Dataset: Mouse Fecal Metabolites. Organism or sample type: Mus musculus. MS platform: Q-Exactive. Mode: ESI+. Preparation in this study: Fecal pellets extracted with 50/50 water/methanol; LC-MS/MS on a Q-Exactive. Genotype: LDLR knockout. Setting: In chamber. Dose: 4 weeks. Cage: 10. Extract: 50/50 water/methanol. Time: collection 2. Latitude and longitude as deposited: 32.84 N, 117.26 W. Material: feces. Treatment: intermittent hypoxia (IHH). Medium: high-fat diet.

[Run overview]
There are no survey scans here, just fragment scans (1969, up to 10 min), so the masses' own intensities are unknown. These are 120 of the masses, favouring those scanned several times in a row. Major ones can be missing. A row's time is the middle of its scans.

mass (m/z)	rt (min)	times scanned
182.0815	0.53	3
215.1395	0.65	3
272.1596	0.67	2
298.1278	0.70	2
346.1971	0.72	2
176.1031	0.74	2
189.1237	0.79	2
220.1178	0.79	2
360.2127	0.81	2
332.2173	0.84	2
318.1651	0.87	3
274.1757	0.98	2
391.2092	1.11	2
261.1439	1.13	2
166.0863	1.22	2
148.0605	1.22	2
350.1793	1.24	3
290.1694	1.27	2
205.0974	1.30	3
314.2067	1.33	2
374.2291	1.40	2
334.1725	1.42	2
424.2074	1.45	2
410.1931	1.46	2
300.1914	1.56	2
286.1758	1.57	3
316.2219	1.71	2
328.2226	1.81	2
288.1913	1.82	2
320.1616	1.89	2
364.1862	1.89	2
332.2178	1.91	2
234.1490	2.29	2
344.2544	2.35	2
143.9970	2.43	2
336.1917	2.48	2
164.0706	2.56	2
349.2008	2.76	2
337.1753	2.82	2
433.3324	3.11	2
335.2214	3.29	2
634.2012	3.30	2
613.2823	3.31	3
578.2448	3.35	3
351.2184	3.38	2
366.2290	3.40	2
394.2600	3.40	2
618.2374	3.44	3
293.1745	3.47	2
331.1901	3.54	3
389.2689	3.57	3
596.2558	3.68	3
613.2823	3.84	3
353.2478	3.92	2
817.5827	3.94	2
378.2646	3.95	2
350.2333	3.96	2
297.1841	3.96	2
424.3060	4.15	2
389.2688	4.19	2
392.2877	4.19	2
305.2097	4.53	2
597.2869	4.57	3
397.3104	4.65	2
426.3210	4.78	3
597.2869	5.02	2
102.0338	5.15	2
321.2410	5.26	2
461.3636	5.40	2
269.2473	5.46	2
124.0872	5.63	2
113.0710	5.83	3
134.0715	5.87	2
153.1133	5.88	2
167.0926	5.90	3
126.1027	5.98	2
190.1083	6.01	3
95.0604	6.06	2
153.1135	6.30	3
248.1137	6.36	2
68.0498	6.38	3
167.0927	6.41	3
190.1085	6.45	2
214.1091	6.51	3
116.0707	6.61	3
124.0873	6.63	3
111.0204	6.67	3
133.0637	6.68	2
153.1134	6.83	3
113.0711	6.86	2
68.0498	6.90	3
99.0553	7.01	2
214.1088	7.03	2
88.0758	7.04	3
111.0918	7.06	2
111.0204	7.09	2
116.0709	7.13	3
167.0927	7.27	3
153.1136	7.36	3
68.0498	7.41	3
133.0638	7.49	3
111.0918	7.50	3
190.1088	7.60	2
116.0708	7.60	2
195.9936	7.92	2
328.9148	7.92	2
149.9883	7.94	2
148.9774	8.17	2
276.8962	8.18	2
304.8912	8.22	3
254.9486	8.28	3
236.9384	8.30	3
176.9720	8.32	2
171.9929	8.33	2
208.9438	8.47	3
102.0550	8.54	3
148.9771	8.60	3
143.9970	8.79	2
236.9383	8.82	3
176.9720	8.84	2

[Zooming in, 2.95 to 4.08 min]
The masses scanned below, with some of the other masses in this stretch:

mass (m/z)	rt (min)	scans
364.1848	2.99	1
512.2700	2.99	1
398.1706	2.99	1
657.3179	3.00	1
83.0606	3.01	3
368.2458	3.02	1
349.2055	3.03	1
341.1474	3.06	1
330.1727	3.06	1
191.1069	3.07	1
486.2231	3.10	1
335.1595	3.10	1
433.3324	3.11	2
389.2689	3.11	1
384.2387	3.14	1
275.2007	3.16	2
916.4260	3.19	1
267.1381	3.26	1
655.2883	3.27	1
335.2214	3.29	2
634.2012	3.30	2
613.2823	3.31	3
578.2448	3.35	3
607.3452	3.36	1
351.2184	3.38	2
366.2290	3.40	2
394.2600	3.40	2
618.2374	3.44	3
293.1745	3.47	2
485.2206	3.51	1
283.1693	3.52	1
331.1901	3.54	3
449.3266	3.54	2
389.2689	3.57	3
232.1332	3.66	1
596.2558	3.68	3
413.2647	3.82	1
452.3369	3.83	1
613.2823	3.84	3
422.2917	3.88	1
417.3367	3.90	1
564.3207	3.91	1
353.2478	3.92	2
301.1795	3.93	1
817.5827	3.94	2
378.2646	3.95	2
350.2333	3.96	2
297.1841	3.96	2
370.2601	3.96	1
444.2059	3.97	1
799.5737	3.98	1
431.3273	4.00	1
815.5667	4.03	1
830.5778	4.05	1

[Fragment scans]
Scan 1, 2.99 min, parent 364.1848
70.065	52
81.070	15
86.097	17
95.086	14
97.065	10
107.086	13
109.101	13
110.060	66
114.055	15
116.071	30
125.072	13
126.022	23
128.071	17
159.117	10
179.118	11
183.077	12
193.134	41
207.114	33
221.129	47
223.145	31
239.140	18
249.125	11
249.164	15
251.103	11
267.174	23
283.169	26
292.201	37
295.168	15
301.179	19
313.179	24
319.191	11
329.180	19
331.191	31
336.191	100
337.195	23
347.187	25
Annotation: Precursor loses CO to 336.191. Fragments with one fitting formula: 159.117 C12H15+, 116.071 C5H10NO2+, 114.055 C5H8NO2+, 109.101 C8H13+, 107.086 C8H11+, 95.086 C7H11+, 86.097 C5H12N+, 81.070 C6H9+, 70.065 C4H8N+. Often a marker: 86.097 (leucine or isoleucine immonium), 70.065 (proline immonium); isomers are possible.

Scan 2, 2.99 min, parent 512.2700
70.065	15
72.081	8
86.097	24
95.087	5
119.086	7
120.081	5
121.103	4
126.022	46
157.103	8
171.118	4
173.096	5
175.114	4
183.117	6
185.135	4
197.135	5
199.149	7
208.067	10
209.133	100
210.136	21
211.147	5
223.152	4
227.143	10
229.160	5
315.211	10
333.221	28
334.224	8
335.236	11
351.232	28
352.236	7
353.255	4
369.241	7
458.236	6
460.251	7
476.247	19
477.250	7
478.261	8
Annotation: Best ion formula, uncertain: C26H42NO7S+.
Peak formulas, by exact mass:
  476.247 = C26H38NO5S+ (loss of 2 H2O)
  458.236 = C26H36NO4S+ (loss of 3 H2O)
  369.241 = C24H33O3+
  353.255 = C17H37O7+
  351.232 = C24H31O2+
  335.236 = C24H31O+
  333.221 = C24H29O+
  315.211 = C24H27+
  229.160 = C16H21O+
  227.143 = C16H19O+
  223.152 = C14H23S+
  209.133 = C16H17+
  199.149 = C15H19+
  197.135 = C12H21S+
  185.135 = C11H21S+
  183.117 = C14H15+
  175.114 = C9H19OS+
  173.096 = C12H13O+
  171.118 = C13H15+
  126.022 = C2H8NO3S+
  120.081 = C8H10N+
  119.086 = C9H11+
  95.087 = C7H11+
  86.097 = C5H12N+
  72.081 = C4H10N+
  70.065 = C4H8N+

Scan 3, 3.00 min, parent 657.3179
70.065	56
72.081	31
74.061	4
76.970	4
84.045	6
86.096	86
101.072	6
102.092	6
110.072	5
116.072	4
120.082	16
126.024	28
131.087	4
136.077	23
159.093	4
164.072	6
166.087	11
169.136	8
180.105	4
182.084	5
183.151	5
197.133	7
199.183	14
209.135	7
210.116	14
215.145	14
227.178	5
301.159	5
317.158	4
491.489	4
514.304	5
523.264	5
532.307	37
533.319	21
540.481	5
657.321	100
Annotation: Fragments with one fitting formula: 166.087 C9H12NO2+, 102.092 C5H12NO+, 101.072 C4H9N2O+, 86.096 C5H12N+, 84.045 C4H6NO+, 72.081 C4H10N+, 70.065 C4H8N+. Often a marker: 86.096 (leucine or isoleucine immonium), 70.065 (proline immonium); isomers are possible.

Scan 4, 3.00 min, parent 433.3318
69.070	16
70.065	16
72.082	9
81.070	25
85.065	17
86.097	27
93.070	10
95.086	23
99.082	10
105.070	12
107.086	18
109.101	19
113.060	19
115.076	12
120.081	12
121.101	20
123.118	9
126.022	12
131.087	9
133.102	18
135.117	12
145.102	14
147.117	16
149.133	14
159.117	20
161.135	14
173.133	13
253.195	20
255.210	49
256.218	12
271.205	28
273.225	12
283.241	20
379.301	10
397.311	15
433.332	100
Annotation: Precursor loses 2 H2O to 397.311, 3 H2O to 379.301. Fragments with one fitting formula: 173.133 C13H17+, 159.117 C12H15+, 149.133 C11H17+, 147.117 C11H15+, 145.102 C11H13+, 135.117 C10H15+, 133.102 C10H13+, 121.101 C9H13+, 120.081 C8H10N+, 109.101 C8H13+, 107.086 C8H11+, 105.070 C8H9+, 99.082 C6H11O+, 95.086 C7H11+, 93.070 C7H9+, 86.097 C5H12N+, 81.070 C6H9+, 72.082 C4H10N+, 70.065 C4H8N+, 69.070 C5H9+. Often a marker: 120.081 (phenylalanine immonium), 86.097 (leucine or isoleucine immonium), 70.065 (proline immonium); isomers are possible.

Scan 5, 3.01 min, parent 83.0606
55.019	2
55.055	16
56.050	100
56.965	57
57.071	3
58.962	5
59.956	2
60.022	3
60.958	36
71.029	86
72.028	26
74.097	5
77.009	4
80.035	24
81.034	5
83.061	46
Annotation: The ion is C4H7N2+. This scan alone may not settle the call. Some main peaks are unassigned, so the spectrum may be mixed.

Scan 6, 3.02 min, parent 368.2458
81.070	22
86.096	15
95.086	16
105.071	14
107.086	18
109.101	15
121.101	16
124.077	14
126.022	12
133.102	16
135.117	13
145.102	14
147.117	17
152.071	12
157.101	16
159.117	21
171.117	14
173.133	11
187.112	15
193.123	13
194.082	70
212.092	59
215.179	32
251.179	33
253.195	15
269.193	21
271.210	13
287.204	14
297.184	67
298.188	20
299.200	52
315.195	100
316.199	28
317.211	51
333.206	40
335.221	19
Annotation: Fragments with one fitting formula: 173.133 C13H17+, 159.117 C12H15+, 157.101 C12H13+, 147.117 C11H15+, 145.102 C11H13+, 135.117 C10H15+, 133.102 C10H13+, 121.101 C9H13+, 109.101 C8H13+, 107.086 C8H11+, 95.086 C7H11+, 86.096 C5H12N+, 81.070 C6H9+. Often a marker: 86.096 (leucine or isoleucine immonium); isomers are possible.

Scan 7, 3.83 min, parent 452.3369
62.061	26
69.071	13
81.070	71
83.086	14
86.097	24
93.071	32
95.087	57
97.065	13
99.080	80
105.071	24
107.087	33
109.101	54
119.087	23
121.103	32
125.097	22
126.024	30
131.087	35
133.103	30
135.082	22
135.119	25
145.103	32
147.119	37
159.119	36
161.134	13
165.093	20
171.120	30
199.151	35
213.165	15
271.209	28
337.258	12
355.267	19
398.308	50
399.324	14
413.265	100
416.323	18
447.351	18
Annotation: The ion is C26H46NO5+. This scan alone may not settle the call.

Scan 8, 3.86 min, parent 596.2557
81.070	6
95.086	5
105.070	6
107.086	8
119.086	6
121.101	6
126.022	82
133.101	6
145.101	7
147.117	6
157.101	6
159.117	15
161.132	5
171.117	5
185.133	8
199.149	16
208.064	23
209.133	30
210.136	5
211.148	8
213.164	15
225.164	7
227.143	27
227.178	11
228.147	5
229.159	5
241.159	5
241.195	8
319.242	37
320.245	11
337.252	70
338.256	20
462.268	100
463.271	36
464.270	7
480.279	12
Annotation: Tentatively 3-Sulfocholyltaurine, CC(CCC(=O)NCCS(=O)(=O)O)C1CCC2C3C(O)CC4CC(OS(=O)(=O)O)CCC4(C)C3CC(O)C12C or a related isomer (C26H45NO10S2, [M+H]+). Class: Steroids and steroid derivatives.
Peak formulas, by exact mass:
  462.268 = C22H40NO9+
  337.252 = C24H33O+
  319.242 = C24H31+
  241.195 = C18H25+
  241.159 = C17H21O+
  229.159 = C16H21O+
  227.178 = C17H23+
  227.143 = C16H19O+
  225.164 = C17H21+
  213.164 = C16H21+
  211.148 = C16H19+
  209.133 = C16H17+
  208.064 = C7H14NO4S+
  199.149 = C15H19+
  185.133 = C14H17+
  171.117 = C13H15+
  161.132 = C12H17+
  159.117 = C12H15+
  157.101 = C12H13+
  147.117 = C11H15+
  145.101 = C11H13+
  133.101 = C10H13+
  126.022 = C2H8NO3S+
  121.101 = C9H13+
  119.086 = C9H11+
  107.086 = C8H11+
  105.070 = C8H9+
  95.086 = C7H11+
  81.070 = C6H9+
Possible structures for C26H45NO10S2 [M+H]+ (probability):
  3-Sulfocholyltaurine, CC(CCC(=O)NCCS(=O)(=O)O)C1CCC2C3C(O)CC4CC(OS(=O)(=O)O)CCC4(C)C3CC(O)C12C (0.40)
  CC(CCC(=O)NCCS(=O)(=O)O)C1CCC2C3C(OS(=O)(=O)O)CC4CC(O)CCC4(C)C3CC(O)C12C (0.13)
  CC(CCC(=O)NCCS(=O)(=O)O)C1CCC2C3C(OS(=O)(=O)O)C(O)C4CC(O)CCC4(C)C3CCC12C (0.06)
  none of these (0.41)

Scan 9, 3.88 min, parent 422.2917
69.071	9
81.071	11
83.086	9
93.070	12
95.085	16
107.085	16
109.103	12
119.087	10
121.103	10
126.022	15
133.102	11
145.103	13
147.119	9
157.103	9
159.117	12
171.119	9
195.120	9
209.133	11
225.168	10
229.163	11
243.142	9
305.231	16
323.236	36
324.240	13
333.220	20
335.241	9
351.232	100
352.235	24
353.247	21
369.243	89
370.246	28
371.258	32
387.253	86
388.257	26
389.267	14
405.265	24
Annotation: Tentatively 3a-7,12-diketo-cholanic-acid, CC(CCC(=O)O)C1CCC2C3C(=O)CC4CC(O)CCC4(C)C3CC(=O)C12C or a related isomer (C24H36O5, [M+NH4]+).
Peak formulas, by exact mass:
  405.265 = C24H37O5+ (loss of NH3)
  387.253 = C24H35O4+ (loss of H2O + NH3)
  369.243 = C24H33O3+ (loss of 2 H2O + NH3)
  351.232 = C24H31O2+
  333.220 = C24H29O+
  323.236 = C23H31O+
  305.231 = C16H33O5+
  209.133 = C16H17+
  159.117 = C12H15+
  133.102 = C10H13+
  107.085 = C8H11+
  95.085 = C7H11+
  93.070 = C7H9+
  83.086 = C6H11+
  81.071 = C6H9+
  69.071 = C5H9+
Possible structures for C24H36O5 [M+NH4]+ (probability):
  3a-7,12-diketo-cholanic-acid, CC(CCC(=O)O)C1CCC2C3C(=O)CC4CC(O)CCC4(C)C3CC(=O)C12C (0.34)
  3alpha-Hydroxy-1,7-dioxo-5beta-cholan-24-oic Acid, CC(CCC(=O)O)C1CCC2C3C(=O)CC4CC(O)CC(=O)C4(C)C3CCC12C (0.05)
  CC(CCC(=O)O)C1CCC2C3CC(=O)C4CC(=O)CCC4(C)C3CC(O)C12C (0.03)
  none of these (0.58)

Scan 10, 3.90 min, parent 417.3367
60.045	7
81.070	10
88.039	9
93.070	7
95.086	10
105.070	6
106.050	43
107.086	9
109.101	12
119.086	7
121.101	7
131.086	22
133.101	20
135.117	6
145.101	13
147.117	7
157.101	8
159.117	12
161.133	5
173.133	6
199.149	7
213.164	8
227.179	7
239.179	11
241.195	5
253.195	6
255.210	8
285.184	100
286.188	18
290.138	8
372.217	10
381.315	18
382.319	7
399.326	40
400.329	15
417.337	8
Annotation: Likely formula C27H48O5 ([M+H-2H2O]+, ion C27H45O3+). Some main peaks are unassigned, so the spectrum may be mixed.

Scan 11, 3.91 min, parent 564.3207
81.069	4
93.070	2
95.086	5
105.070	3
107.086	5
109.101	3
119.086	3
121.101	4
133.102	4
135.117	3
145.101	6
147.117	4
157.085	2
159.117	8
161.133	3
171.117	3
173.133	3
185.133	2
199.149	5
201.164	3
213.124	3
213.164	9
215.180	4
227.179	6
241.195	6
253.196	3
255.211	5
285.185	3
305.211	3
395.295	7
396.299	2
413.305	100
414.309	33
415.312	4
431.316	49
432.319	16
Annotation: Likely formula C27H46O9S ([M+NH4]+, ion C27H50NO9S+).

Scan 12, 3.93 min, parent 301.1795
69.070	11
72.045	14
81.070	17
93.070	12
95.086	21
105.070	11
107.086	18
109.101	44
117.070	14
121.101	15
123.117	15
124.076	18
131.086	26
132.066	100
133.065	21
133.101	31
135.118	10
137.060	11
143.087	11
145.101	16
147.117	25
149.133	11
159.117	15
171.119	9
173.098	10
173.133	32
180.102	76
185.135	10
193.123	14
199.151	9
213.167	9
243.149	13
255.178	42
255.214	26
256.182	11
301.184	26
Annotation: Best ion formula, uncertain: C19H25O3+. This ion alone may not settle the call.
Peak formulas, by exact mass:
  301.184 = C19H25O3+ precursor
  193.123 = C12H17O2+
  173.133 = C13H17+
  159.117 = C12H15+
  149.133 = C11H17+
  147.117 = C11H15+
  145.101 = C11H13+
  137.060 = C8H9O2+
  133.101 = C10H13+
  133.065 = C9H9O+
  131.086 = C10H11+
  123.117 = C9H15+
  121.101 = C9H13+
  117.070 = C9H9+
  109.101 = C8H13+
  107.086 = C8H11+
  105.070 = C8H9+
  95.086 = C7H11+
  93.070 = C7H9+
  81.070 = C6H9+
  69.070 = C5H9+

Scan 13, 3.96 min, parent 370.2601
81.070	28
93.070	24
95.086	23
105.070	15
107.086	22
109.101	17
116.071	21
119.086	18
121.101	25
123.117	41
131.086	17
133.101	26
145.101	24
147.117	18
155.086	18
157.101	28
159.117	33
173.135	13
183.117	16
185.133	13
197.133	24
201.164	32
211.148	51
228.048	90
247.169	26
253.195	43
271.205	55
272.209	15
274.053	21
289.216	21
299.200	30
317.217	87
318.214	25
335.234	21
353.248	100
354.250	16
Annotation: The ion is C20H36NO5+.
Peak formulas, by exact mass:
  299.200 = C20H27O2+
  289.216 = C19H29O2+
  271.205 = C19H27O+
  253.195 = C19H25+
  201.164 = C15H21+
  197.133 = C15H17+
  185.133 = C14H17+
  183.117 = C14H15+
  159.117 = C12H15+
  157.101 = C12H13+
  155.086 = C12H11+
  147.117 = C11H15+
  145.101 = C11H13+
  133.101 = C10H13+
  131.086 = C10H11+
  123.117 = C9H15+
  121.101 = C9H13+
  119.086 = C9H11+
  109.101 = C8H13+
  107.086 = C8H11+
  105.070 = C8H9+
  95.086 = C7H11+
  93.070 = C7H9+
  81.070 = C6H9+

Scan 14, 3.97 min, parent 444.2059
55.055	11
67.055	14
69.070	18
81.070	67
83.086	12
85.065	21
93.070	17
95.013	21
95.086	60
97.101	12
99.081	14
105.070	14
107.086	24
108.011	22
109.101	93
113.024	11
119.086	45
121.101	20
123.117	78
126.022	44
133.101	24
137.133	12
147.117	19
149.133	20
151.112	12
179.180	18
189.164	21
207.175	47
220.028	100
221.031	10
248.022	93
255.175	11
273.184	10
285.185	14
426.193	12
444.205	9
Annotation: Candidate ion formulas, none certain: C21H34NO7S+ 0.71. The first would be C21H33NO7S as [M+H]+. If C21H34NO7S+: fragment formulas: 426.193 C21H32NO6S+, 285.185 C19H25O2+, 273.184 C18H25O2+, 255.175 C18H23O+, 248.022 C8H10NO6S+, 220.028 C7H10NO5S+, 207.175 C14H23O+, 189.164 C14H21+, 179.180 C13H23+, 151.112 C10H15O+, 149.133 C11H17+, 147.117 C11H15+, 137.133 C10H17+, 133.101 C10H13+, 126.022 C2H8NO3S+, 123.117 C9H15+, 121.101 C9H13+, 119.086 C9H11+, 113.024 C5H5O3+, 109.101 C8H13+, 108.011 C2H6NO2S+, 107.086 C8H11+, 105.070 C8H9+, 99.081 C6H11O+, 97.101 C7H13+, 95.086 C7H11+, 95.013 C5H3O2+, 93.070 C7H9+, 85.065 C5H9O+, 83.086 C6H11+, 81.070 C6H9+, 69.070 C5H9+, 67.055 C5H7+, 55.055 C4H7+.

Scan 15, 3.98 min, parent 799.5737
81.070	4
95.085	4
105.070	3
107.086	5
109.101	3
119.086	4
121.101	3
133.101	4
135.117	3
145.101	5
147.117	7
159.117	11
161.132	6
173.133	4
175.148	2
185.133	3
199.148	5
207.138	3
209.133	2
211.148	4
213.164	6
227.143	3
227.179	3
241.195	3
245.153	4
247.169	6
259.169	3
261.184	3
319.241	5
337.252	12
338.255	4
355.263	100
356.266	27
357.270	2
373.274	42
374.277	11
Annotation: Best ion formula, uncertain: C48H79O9+. This ion alone may not settle the call.
Peak formulas, by exact mass:
  373.274 = C24H37O3+
  355.263 = C24H35O2+
  337.252 = C24H33O+
  319.241 = C24H31+
  247.169 = C16H23O2+
  245.153 = C16H21O2+
  213.164 = C16H21+
  211.148 = C16H19+
  199.148 = C15H19+
  161.132 = C12H17+
  159.117 = C12H15+
  147.117 = C11H15+
  145.101 = C11H13+
  107.086 = C8H11+

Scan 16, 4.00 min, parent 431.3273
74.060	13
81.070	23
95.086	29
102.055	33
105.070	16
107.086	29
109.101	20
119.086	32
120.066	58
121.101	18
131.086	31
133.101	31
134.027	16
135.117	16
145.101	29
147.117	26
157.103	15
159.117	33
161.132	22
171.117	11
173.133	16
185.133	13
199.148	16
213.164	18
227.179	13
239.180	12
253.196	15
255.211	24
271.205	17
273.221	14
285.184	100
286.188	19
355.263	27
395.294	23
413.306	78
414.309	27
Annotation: Best ion formula, uncertain: C26H43N2O3+. This ion alone may not settle the call.
Peak formulas, by exact mass:
  355.263 = C24H35O2+ (loss of C2H8N2O)
  285.184 = C19H25O2+
  273.221 = C19H29O+
  271.205 = C19H27O+
  255.211 = C19H27+
  253.196 = C19H25+
  239.180 = C18H23+
  227.179 = C17H23+
  213.164 = C16H21+
  199.148 = C15H19+
  185.133 = C14H17+
  173.133 = C13H17+
  171.117 = C13H15+
  161.132 = C12H17+
  159.117 = C12H15+
  147.117 = C11H15+
  145.101 = C11H13+
  135.117 = C10H15+
  133.101 = C10H13+
  131.086 = C10H11+
  121.101 = C9H13+
  120.066 = C4H10NO3+
  119.086 = C9H11+
  109.101 = C8H13+
  107.086 = C8H11+
  105.070 = C8H9+
  102.055 = C4H8NO2+
  95.086 = C7H11+
  81.070 = C6H9+
  74.060 = C3H8NO+

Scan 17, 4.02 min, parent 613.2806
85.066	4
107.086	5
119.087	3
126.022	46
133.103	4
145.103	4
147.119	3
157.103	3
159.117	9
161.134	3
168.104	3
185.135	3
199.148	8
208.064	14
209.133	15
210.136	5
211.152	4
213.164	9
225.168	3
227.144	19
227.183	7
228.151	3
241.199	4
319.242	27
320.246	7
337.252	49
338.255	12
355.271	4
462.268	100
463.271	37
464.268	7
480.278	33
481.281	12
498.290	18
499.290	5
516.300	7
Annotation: Tentatively 3-Sulfocholyltaurine, CC(CCC(=O)NCCS(=O)(=O)O)C1CCC2C3C(O)CC4CC(OS(=O)(=O)O)CCC4(C)C3CC(O)C12C or a related isomer (C26H45NO10S2, [M+NH4]+). Class: Steroids and steroid derivatives.
Peak formulas, by exact mass:
  516.300 = C26H46NO7S+ (loss of H3NO3S)
  498.290 = C23H48NO6S2+
  480.278 = C22H42NO10+
  462.268 = C22H40NO9+
  241.199 = C15H29S+
  227.183 = C14H27S+
  227.144 = C16H19O+
  213.164 = C16H21+
  208.064 = C7H14NO4S+
  199.148 = C15H19+
  159.117 = C12H15+
  126.022 = C2H8NO3S+
  107.086 = C8H11+
  85.066 = C5H9O+
Possible structures for C26H45NO10S2 [M+NH4]+ (probability):
  3-Sulfocholyltaurine, CC(CCC(=O)NCCS(=O)(=O)O)C1CCC2C3C(O)CC4CC(OS(=O)(=O)O)CCC4(C)C3CC(O)C12C (0.28)
  CC(CCC(=O)NCCS(=O)(=O)O)C1CCC2C3C(OS(=O)(=O)O)CC4CC(O)CCC4(C)C3CC(O)C12C (0.14)
  CC(CCC(=O)NCCS(=O)(=O)O)C1CCC2C3C(O)CC4CC(O)CCC4(C)C3CC(OS(=O)(=O)O)C12C (in silico) (0.03)
  none of these (0.55)

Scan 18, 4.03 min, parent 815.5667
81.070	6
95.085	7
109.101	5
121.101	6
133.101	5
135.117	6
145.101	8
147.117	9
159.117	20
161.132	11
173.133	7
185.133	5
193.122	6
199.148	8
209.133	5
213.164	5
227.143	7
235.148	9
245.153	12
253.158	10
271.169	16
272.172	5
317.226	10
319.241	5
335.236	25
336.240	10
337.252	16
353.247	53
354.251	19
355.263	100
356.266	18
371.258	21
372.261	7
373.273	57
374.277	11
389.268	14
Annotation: Fragments with one fitting formula: 173.133 C13H17+, 161.132 C12H17+, 159.117 C12H15+, 147.117 C11H15+, 145.101 C11H13+, 135.117 C10H15+, 121.101 C9H13+, 109.101 C8H13+, 95.085 C7H11+, 81.070 C6H9+.

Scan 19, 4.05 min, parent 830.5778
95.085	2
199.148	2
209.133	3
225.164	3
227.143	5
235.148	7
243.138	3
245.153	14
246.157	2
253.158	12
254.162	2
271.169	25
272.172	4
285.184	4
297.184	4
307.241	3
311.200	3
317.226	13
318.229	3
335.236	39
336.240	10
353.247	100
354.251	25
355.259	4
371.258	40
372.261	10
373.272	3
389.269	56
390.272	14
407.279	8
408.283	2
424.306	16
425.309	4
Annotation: Tentatively 3-alpha-7-beta-12-keto, CC(CCC(=O)O)C1CCC2C3C(O)CC4CC(O)CCC4(C)C3CC(=O)C12C (C24H38O5, [2M+NH4]+). This ion alone may not settle the call.
Peak formulas, by exact mass:
  424.306 = C24H42NO5+
  407.279 = C24H39O5+
  389.269 = C24H37O4+
  371.258 = C24H35O3+
  353.247 = C24H33O2+
  335.236 = C24H31O+
  317.226 = C24H29+
  297.184 = C20H25O2+
  271.169 = C18H23O2+
  253.158 = C18H21O+
  245.153 = C16H21O2+
  235.148 = C18H19+
  227.143 = C16H19O+

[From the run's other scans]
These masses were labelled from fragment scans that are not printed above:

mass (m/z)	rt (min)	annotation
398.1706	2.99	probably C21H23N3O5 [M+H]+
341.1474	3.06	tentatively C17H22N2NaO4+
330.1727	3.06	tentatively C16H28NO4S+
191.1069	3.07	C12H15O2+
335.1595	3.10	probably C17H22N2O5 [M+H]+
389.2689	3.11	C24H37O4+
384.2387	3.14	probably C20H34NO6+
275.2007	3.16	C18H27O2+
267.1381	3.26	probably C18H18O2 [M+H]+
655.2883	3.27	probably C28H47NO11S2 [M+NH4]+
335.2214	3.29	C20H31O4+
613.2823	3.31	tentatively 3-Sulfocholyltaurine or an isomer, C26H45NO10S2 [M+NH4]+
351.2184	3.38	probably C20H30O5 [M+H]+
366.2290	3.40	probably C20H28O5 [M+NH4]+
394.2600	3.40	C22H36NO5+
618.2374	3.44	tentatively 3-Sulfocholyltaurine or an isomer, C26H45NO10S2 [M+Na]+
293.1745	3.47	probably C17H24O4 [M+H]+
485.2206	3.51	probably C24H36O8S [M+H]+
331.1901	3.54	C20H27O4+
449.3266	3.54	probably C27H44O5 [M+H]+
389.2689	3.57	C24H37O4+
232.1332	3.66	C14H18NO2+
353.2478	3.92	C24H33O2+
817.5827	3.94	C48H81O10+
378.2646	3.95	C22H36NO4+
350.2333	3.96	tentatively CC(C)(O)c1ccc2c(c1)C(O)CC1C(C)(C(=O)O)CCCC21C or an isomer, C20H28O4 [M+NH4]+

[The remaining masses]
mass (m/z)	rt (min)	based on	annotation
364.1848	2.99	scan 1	unlabelled
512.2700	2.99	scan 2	tentatively C26H42NO7S+
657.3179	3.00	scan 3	unlabelled
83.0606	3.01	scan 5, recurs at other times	probably C4H7N2+ (the spectrum may be mixed) (perhaps background, or a peak's tail)
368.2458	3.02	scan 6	unlabelled
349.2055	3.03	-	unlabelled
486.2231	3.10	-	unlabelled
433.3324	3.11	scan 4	unlabelled
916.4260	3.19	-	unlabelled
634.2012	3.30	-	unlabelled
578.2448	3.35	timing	probably [M+H-H2O]+ of the molecule that gives 613.2823 (tentatively 3-Sulfocholyltaurine or an isomer)
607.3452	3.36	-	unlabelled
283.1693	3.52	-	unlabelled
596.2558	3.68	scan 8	tentatively 3-Sulfocholyltaurine or an isomer, C26H45NO10S2 [M+H]+
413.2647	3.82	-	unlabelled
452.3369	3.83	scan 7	probably C26H46NO5+
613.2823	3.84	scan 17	tentatively 3-Sulfocholyltaurine or an isomer, C26H45NO10S2 [M+NH4]+
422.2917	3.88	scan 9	tentatively 3a-7,12-diketo-cholanic-acid or an isomer, C24H36O5 [M+NH4]+
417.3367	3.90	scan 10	probably C27H48O5 [M+H-2H2O]+ (the spectrum may be mixed)
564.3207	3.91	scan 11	probably C27H46O9S [M+NH4]+
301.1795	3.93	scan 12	tentatively C19H25O3+
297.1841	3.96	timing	probably [M+H-2H2O]+ of the molecule that gives 350.2333 (C20H28O4)
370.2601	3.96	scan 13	C20H36NO5+
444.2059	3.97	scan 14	unlabelled
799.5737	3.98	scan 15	tentatively C48H79O9+
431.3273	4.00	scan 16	tentatively C26H43N2O3+
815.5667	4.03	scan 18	unlabelled
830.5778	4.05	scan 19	tentatively 3-alpha-7-beta-12-keto, C24H38O5 [2M+NH4]+

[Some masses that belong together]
- At 3.31 min, 2 masses probably come from one molecule, tentatively 3-Sulfocholyltaurine or an isomer (C26H45NO10S2): 613.2823 [M+NH4]+ and 578.2448 [M+H-H2O]+.
- At 3.96 min, 2 masses probably come from one molecule, tentatively CC(C)(O)c1ccc2c(c1)C(O)CC1C(C)(C(=O)O)CCCC21C or an isomer (C20H28O4): 350.2333 [M+NH4]+ and 297.1841 [M+H-2H2O]+.